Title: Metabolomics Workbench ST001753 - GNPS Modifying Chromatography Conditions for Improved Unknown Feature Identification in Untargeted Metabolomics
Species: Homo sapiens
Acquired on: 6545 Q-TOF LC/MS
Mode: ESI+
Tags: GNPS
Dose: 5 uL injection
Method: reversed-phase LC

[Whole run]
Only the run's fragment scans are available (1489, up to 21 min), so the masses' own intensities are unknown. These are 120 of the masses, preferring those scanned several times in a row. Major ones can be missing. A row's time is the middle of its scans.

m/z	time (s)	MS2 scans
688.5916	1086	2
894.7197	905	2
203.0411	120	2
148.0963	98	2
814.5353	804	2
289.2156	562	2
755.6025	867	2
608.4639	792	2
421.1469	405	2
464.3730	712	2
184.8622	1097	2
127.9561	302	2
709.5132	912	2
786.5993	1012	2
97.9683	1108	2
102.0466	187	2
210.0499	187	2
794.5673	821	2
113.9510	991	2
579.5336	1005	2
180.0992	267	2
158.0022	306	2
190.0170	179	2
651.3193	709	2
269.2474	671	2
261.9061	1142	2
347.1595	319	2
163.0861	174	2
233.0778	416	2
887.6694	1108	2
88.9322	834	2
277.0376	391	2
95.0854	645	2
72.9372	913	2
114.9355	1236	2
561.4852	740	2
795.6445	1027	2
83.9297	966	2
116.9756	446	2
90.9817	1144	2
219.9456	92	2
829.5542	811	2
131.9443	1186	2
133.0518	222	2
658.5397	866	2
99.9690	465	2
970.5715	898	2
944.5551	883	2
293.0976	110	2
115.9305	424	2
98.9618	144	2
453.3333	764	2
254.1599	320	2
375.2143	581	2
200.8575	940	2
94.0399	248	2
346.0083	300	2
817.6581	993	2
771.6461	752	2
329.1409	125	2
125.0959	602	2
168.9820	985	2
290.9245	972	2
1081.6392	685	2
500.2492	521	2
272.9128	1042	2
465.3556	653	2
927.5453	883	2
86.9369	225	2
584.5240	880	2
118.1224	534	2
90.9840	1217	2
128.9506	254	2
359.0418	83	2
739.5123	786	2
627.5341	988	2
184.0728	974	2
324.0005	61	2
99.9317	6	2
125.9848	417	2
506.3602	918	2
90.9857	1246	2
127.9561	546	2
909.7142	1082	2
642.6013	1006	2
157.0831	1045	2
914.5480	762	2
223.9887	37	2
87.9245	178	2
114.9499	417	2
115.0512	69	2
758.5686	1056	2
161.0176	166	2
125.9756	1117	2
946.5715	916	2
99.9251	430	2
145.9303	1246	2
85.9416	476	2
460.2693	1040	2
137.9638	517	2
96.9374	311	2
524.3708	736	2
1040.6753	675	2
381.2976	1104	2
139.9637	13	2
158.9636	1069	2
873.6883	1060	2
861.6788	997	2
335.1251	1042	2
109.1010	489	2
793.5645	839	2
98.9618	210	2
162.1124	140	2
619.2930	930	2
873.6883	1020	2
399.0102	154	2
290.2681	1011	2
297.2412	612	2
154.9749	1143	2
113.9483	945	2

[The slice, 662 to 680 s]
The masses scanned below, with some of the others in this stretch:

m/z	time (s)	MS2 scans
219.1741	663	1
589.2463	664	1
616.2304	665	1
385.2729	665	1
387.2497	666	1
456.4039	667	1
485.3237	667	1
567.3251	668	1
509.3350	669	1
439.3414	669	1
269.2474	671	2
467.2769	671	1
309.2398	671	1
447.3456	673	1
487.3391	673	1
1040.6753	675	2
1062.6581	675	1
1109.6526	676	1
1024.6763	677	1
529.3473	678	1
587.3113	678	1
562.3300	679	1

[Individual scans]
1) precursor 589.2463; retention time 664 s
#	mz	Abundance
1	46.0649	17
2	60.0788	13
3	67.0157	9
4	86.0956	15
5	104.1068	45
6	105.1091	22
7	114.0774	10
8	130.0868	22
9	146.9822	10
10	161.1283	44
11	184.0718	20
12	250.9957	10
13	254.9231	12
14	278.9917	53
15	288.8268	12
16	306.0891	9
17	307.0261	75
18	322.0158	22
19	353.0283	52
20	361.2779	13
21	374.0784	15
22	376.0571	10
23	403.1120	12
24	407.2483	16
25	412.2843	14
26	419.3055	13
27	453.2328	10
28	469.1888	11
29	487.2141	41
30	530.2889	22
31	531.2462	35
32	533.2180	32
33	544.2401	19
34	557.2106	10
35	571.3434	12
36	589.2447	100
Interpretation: By mass alone: 130.0868 C6H12NO2+, 104.1068 C5H14NO+, 86.0956 C5H12N+, 46.0649 C2H8N+.

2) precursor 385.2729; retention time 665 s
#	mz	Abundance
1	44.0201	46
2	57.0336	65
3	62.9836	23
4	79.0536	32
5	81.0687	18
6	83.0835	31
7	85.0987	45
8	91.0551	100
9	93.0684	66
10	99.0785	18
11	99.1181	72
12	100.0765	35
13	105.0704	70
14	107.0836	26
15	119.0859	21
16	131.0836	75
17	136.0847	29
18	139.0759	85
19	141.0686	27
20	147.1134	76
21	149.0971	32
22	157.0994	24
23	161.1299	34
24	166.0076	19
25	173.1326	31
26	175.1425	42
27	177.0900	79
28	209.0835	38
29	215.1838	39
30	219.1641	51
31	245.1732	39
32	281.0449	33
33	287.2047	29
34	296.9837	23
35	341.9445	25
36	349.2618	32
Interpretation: By mass alone: 173.1326 C13H17+, 149.0971 C10H13O+, 119.0859 C9H11+, 105.0704 C8H9+, 100.0765 C5H10NO+, 91.0551 C7H7+, 79.0536 C6H7+, 57.0336 C3H5O+.

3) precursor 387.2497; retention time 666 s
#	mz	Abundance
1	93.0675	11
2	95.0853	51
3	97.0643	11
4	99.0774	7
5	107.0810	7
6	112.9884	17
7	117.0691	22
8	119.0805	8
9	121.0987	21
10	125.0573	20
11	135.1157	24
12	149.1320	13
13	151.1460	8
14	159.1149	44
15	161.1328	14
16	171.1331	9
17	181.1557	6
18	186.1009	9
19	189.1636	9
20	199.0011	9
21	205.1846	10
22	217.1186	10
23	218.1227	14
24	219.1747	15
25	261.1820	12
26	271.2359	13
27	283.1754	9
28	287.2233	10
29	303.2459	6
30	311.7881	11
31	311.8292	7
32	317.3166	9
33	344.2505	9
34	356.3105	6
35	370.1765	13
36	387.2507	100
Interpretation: Ion formula probably C22H36NaO4+. This ion alone may not settle the call.
Assigned peaks:
- m/z 95.0853 C7H11+
- m/z 97.0643 C6H9O+
- m/z 117.0691 C9H9+
- m/z 125.0573 C5H10NaO2+
- m/z 135.1157 C10H15+
- m/z 149.1320 C11H17+
- m/z 161.1328 C12H17+
- m/z 181.1557 C10H22NaO+
- m/z 186.1009 C11H15NaO+•
- m/z 189.1636 C14H21+ (loss of C8H15NaO4)
- m/z 217.1186 C12H18NaO2+ (loss of C10H18O2)
- m/z 219.1747 C15H23O+ (loss of C7H13NaO3)
- m/z 261.1820 C15H26NaO2+ (loss of C7H10O2)
- m/z 287.2233 C16H31O4+ (loss of C6H5Na)
- m/z 387.2507 C22H36NaO4+ (precursor)

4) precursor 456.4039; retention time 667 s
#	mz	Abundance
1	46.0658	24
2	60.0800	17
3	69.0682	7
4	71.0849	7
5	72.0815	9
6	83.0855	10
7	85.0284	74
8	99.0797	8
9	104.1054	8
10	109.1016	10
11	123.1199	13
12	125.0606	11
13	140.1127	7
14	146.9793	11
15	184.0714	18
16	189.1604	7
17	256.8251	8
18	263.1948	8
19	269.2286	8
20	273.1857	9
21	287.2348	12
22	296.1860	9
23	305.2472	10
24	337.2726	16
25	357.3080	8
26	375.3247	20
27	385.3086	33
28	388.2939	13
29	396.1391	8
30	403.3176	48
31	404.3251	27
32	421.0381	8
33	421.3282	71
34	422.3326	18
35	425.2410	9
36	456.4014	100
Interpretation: By mass alone: 125.0606 C7H9O2+, 109.1016 C8H13+, 85.0284 C4H5O2+, 83.0855 C6H11+, 72.0815 C4H10N+, 71.0849 C5H11+, 60.0800 C3H10N+, 46.0658 C2H8N+.

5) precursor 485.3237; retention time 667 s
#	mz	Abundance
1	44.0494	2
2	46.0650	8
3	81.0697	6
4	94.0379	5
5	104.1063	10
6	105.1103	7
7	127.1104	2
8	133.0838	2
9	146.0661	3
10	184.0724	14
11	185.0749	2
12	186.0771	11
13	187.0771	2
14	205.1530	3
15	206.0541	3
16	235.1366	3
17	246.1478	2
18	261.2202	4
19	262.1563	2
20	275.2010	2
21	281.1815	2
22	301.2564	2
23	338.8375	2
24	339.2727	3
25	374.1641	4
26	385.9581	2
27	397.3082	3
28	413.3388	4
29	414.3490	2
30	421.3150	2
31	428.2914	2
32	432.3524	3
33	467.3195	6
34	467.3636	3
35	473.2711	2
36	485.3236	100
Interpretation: By mass alone: 104.1063 C5H14NO+, 81.0697 C6H9+, 46.0650 C2H8N+, 44.0494 C2H6N+.

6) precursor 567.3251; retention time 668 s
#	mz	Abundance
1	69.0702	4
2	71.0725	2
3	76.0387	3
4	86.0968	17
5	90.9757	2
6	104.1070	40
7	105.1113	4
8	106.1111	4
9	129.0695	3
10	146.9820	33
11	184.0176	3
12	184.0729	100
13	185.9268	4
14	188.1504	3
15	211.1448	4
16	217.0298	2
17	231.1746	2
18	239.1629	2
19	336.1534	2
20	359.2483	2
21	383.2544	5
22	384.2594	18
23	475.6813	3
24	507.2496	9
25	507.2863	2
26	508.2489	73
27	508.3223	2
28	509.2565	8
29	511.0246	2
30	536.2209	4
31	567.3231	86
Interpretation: Precursor loses C3H9N to 508.2489. By mass alone: 104.1070 C5H14NO+, 86.0968 C5H12N+.

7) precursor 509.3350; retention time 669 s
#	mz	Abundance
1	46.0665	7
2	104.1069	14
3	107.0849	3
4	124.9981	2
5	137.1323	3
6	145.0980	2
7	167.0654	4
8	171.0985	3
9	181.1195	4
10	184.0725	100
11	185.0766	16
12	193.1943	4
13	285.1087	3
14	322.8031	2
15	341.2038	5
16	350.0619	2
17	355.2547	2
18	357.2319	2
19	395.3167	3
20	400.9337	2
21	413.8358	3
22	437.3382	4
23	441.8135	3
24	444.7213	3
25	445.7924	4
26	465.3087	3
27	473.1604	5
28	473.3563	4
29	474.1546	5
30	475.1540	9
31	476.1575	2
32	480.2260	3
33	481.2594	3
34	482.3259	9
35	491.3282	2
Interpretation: Ranked ion formulas (unconfirmed): C24H50N2O7P+, score 0.54. Top candidate: [M+H]+ of C24H49N2O7P. Assuming C24H50N2O7P+: fragments: 482.3259 C23H49NO7P+, 193.1943 C14H25+, 184.0725 C5H15NO4P+, 104.1069 C5H14NO+.

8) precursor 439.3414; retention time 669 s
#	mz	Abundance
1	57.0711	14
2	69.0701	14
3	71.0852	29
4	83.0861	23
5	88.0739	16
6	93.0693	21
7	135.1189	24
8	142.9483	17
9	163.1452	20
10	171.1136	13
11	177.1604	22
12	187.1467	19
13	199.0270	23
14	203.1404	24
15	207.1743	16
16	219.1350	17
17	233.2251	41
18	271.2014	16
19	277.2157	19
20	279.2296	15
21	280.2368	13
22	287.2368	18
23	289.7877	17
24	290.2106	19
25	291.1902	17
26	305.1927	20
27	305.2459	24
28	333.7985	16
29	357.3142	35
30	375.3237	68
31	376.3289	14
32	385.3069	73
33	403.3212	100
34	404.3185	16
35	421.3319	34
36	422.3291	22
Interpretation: Ion formula probably C26H47O5+.
Assigned peaks:
- m/z 69.0701 C5H9+
- m/z 71.0852 C5H11+
- m/z 83.0861 C6H11+
- m/z 93.0693 C7H9+
- m/z 187.1467 C14H19+
- m/z 207.1743 C14H23O+
- m/z 233.2251 C17H29+
- m/z 277.2157 C18H29O2+ (loss of C8H18O3)
- m/z 279.2296 C18H31O2+ (loss of C8H16O3)
- m/z 305.2459 C20H33O2+ (loss of C6H14O3)
- m/z 357.3142 C25H41O+
- m/z 375.3237 C25H43O2+ (loss of CH2O2 + H2O)
- m/z 385.3069 C26H41O2+ (loss of 3 H2O)
- m/z 403.3212 C26H43O3+ (loss of 2 H2O)
- m/z 421.3319 C26H45O4+ (loss of H2O)

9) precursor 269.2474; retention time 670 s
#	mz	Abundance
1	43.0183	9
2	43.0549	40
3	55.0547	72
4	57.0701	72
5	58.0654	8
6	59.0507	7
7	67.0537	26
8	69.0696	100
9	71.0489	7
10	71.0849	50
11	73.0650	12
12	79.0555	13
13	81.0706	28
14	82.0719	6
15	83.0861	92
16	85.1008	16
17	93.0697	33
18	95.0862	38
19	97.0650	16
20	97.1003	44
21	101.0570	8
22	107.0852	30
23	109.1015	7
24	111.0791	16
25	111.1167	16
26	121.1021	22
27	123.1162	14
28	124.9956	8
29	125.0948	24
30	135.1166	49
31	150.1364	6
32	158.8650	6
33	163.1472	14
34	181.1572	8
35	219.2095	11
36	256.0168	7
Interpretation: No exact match. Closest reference: FA 14:1 ([M+H]+ 227.2006), shifted by +42.0470 (+C3H6). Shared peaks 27, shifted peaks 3. Likely C17H32O2, observed as [M+H]+. Reads as C3H6 more (longer chain). Treat the relationship as a lead only.
Assigned peaks:
- m/z 55.0547 C4H7+
- m/z 57.0701 C4H9+
- m/z 67.0537 C5H7+
- m/z 69.0696 C5H9+
- m/z 71.0489 C4H7O+ (loss of C13H26O)
- m/z 71.0849 C5H11+ (loss of C12H22O2)
- m/z 73.0650 C4H9O+ (loss of C13H24O)
- m/z 81.0706 C6H9+ (loss of C11H24O2)
- m/z 83.0861 C6H11+ (loss of C11H22O2)
- m/z 85.1008 C6H13+ (loss of C11H20O2)
- m/z 93.0697 C7H9+
- m/z 95.0862 C7H11+ (loss of C10H22O2)
- m/z 97.0650 C6H9O+ (loss of C11H24O)
- m/z 97.1003 C7H13+ (loss of C10H20O2)
- m/z 107.0852 C8H11+
- m/z 109.1015 C8H13+ (loss of C9H20O2)
- m/z 111.0791 C7H11O+ (loss of C10H22O)
- m/z 111.1167 C8H15+ (loss of C9H18O2)
- m/z 121.1021 C9H13+
- m/z 123.1162 C9H15+ (loss of C8H18O2)
- m/z 125.0948 C8H13O+ (loss of C9H20O)
- m/z 135.1166 C10H15+
- m/z 181.1572 C12H21O+ (loss of C5H12O)

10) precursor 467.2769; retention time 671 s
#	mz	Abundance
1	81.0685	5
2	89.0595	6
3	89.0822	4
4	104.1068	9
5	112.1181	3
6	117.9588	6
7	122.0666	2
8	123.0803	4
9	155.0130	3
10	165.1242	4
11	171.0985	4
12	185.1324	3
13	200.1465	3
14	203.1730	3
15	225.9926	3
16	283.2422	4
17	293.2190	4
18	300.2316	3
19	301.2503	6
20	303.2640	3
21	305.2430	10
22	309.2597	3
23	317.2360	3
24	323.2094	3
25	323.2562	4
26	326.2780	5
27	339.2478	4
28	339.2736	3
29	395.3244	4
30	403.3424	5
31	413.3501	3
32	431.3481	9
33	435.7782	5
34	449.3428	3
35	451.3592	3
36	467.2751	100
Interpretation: Ion formula probably C27H40NaO5+. This ion alone may not settle the call.

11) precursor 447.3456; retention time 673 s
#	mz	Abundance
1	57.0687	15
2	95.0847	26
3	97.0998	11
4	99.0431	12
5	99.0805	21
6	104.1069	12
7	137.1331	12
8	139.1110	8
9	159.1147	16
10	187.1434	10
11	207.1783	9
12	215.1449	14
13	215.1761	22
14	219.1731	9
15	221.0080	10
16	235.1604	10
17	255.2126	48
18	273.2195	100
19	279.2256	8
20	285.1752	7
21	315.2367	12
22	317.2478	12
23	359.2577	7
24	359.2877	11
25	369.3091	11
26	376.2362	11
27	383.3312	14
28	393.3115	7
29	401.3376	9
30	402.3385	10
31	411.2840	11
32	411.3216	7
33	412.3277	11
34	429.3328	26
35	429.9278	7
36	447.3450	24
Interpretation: Ion formula probably C28H47O4+.
Assigned peaks:
- m/z 57.0687 C4H9+
- m/z 95.0847 C7H11+
- m/z 99.0431 C5H7O2+
- m/z 99.0805 C6H11O+
- m/z 137.1331 C10H17+
- m/z 139.1110 C9H15O+
- m/z 219.1731 C15H23O+
- m/z 273.2195 C19H29O+ (loss of C9H18O3)
- m/z 317.2478 C21H33O2+ (loss of C7H14O2)
- m/z 359.2577 C23H35O3+ (loss of C5H12O)
- m/z 383.3312 C27H43O+ (loss of CH2O2 + H2O)
- m/z 429.3328 C28H45O3+ (loss of H2O)
- m/z 447.3450 C28H47O4+ (precursor)

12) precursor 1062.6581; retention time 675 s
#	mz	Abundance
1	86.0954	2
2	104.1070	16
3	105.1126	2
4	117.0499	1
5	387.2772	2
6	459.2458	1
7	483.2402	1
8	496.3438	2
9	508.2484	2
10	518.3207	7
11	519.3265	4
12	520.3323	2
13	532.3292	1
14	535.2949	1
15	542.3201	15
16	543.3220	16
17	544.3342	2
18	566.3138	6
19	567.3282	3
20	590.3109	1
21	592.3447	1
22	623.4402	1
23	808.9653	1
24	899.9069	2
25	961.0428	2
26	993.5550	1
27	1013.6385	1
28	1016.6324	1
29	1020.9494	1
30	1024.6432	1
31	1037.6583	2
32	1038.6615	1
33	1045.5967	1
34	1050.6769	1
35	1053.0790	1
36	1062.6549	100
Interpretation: Ion formula probably C52H100N2NaO14P2+. The selected precursor is its M+1 isotope peak.

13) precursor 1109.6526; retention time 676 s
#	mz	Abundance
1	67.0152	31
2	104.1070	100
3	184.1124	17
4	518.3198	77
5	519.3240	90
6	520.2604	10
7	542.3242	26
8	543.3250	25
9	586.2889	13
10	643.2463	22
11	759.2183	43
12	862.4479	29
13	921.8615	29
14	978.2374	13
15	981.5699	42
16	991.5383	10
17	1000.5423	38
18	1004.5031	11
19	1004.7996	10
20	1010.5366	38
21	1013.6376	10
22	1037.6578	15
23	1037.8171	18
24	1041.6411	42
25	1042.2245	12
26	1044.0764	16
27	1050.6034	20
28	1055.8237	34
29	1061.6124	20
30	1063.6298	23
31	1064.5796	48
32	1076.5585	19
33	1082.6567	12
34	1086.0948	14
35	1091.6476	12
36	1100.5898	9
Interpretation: Ion formula probably C56H100N2NaO14P2+. This ion alone may not settle the call.

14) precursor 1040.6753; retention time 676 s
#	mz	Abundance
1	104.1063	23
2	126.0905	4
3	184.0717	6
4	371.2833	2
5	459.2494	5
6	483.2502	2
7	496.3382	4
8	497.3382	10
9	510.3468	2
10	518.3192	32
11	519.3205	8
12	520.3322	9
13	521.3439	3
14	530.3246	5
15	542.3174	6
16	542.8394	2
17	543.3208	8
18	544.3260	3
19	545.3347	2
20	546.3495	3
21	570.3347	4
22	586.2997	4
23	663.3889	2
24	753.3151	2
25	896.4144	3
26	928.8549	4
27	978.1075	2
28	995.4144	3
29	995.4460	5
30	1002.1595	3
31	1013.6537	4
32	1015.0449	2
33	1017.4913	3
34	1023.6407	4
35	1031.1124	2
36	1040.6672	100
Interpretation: Ion formula probably C52H101N2O14P2+. The selected precursor is its M+1 isotope peak.

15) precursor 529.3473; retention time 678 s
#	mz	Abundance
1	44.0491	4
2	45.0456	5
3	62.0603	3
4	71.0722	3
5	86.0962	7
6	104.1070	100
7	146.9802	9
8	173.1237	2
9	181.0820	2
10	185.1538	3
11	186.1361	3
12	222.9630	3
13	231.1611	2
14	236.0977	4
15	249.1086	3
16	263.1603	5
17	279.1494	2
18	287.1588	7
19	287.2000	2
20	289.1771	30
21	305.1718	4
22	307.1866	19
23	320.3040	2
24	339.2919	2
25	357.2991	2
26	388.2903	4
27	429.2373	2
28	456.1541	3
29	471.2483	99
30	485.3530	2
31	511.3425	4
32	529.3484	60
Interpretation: By mass alone: 104.1070 C5H14NO+, 86.0962 C5H12N+.

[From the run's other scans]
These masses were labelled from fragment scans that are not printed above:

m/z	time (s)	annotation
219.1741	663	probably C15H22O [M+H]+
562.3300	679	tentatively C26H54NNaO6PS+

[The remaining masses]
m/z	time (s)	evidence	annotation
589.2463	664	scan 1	unknown
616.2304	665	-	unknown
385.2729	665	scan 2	unknown
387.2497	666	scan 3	tentatively C22H36NaO4+
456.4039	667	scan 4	unknown
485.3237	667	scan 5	unknown
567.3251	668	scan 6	unknown
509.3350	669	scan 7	unknown
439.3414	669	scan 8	tentatively C26H47O5+
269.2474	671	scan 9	probably C17H32O2 [M+H]+
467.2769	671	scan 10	tentatively C27H40NaO5+
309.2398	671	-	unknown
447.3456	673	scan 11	tentatively C28H47O4+
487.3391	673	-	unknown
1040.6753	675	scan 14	perhaps an isotope peak of C52H101N2O14P2+
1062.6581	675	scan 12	perhaps an isotope peak of C52H100N2NaO14P2+
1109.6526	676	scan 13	tentatively C56H100N2NaO14P2+
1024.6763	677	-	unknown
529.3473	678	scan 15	unknown
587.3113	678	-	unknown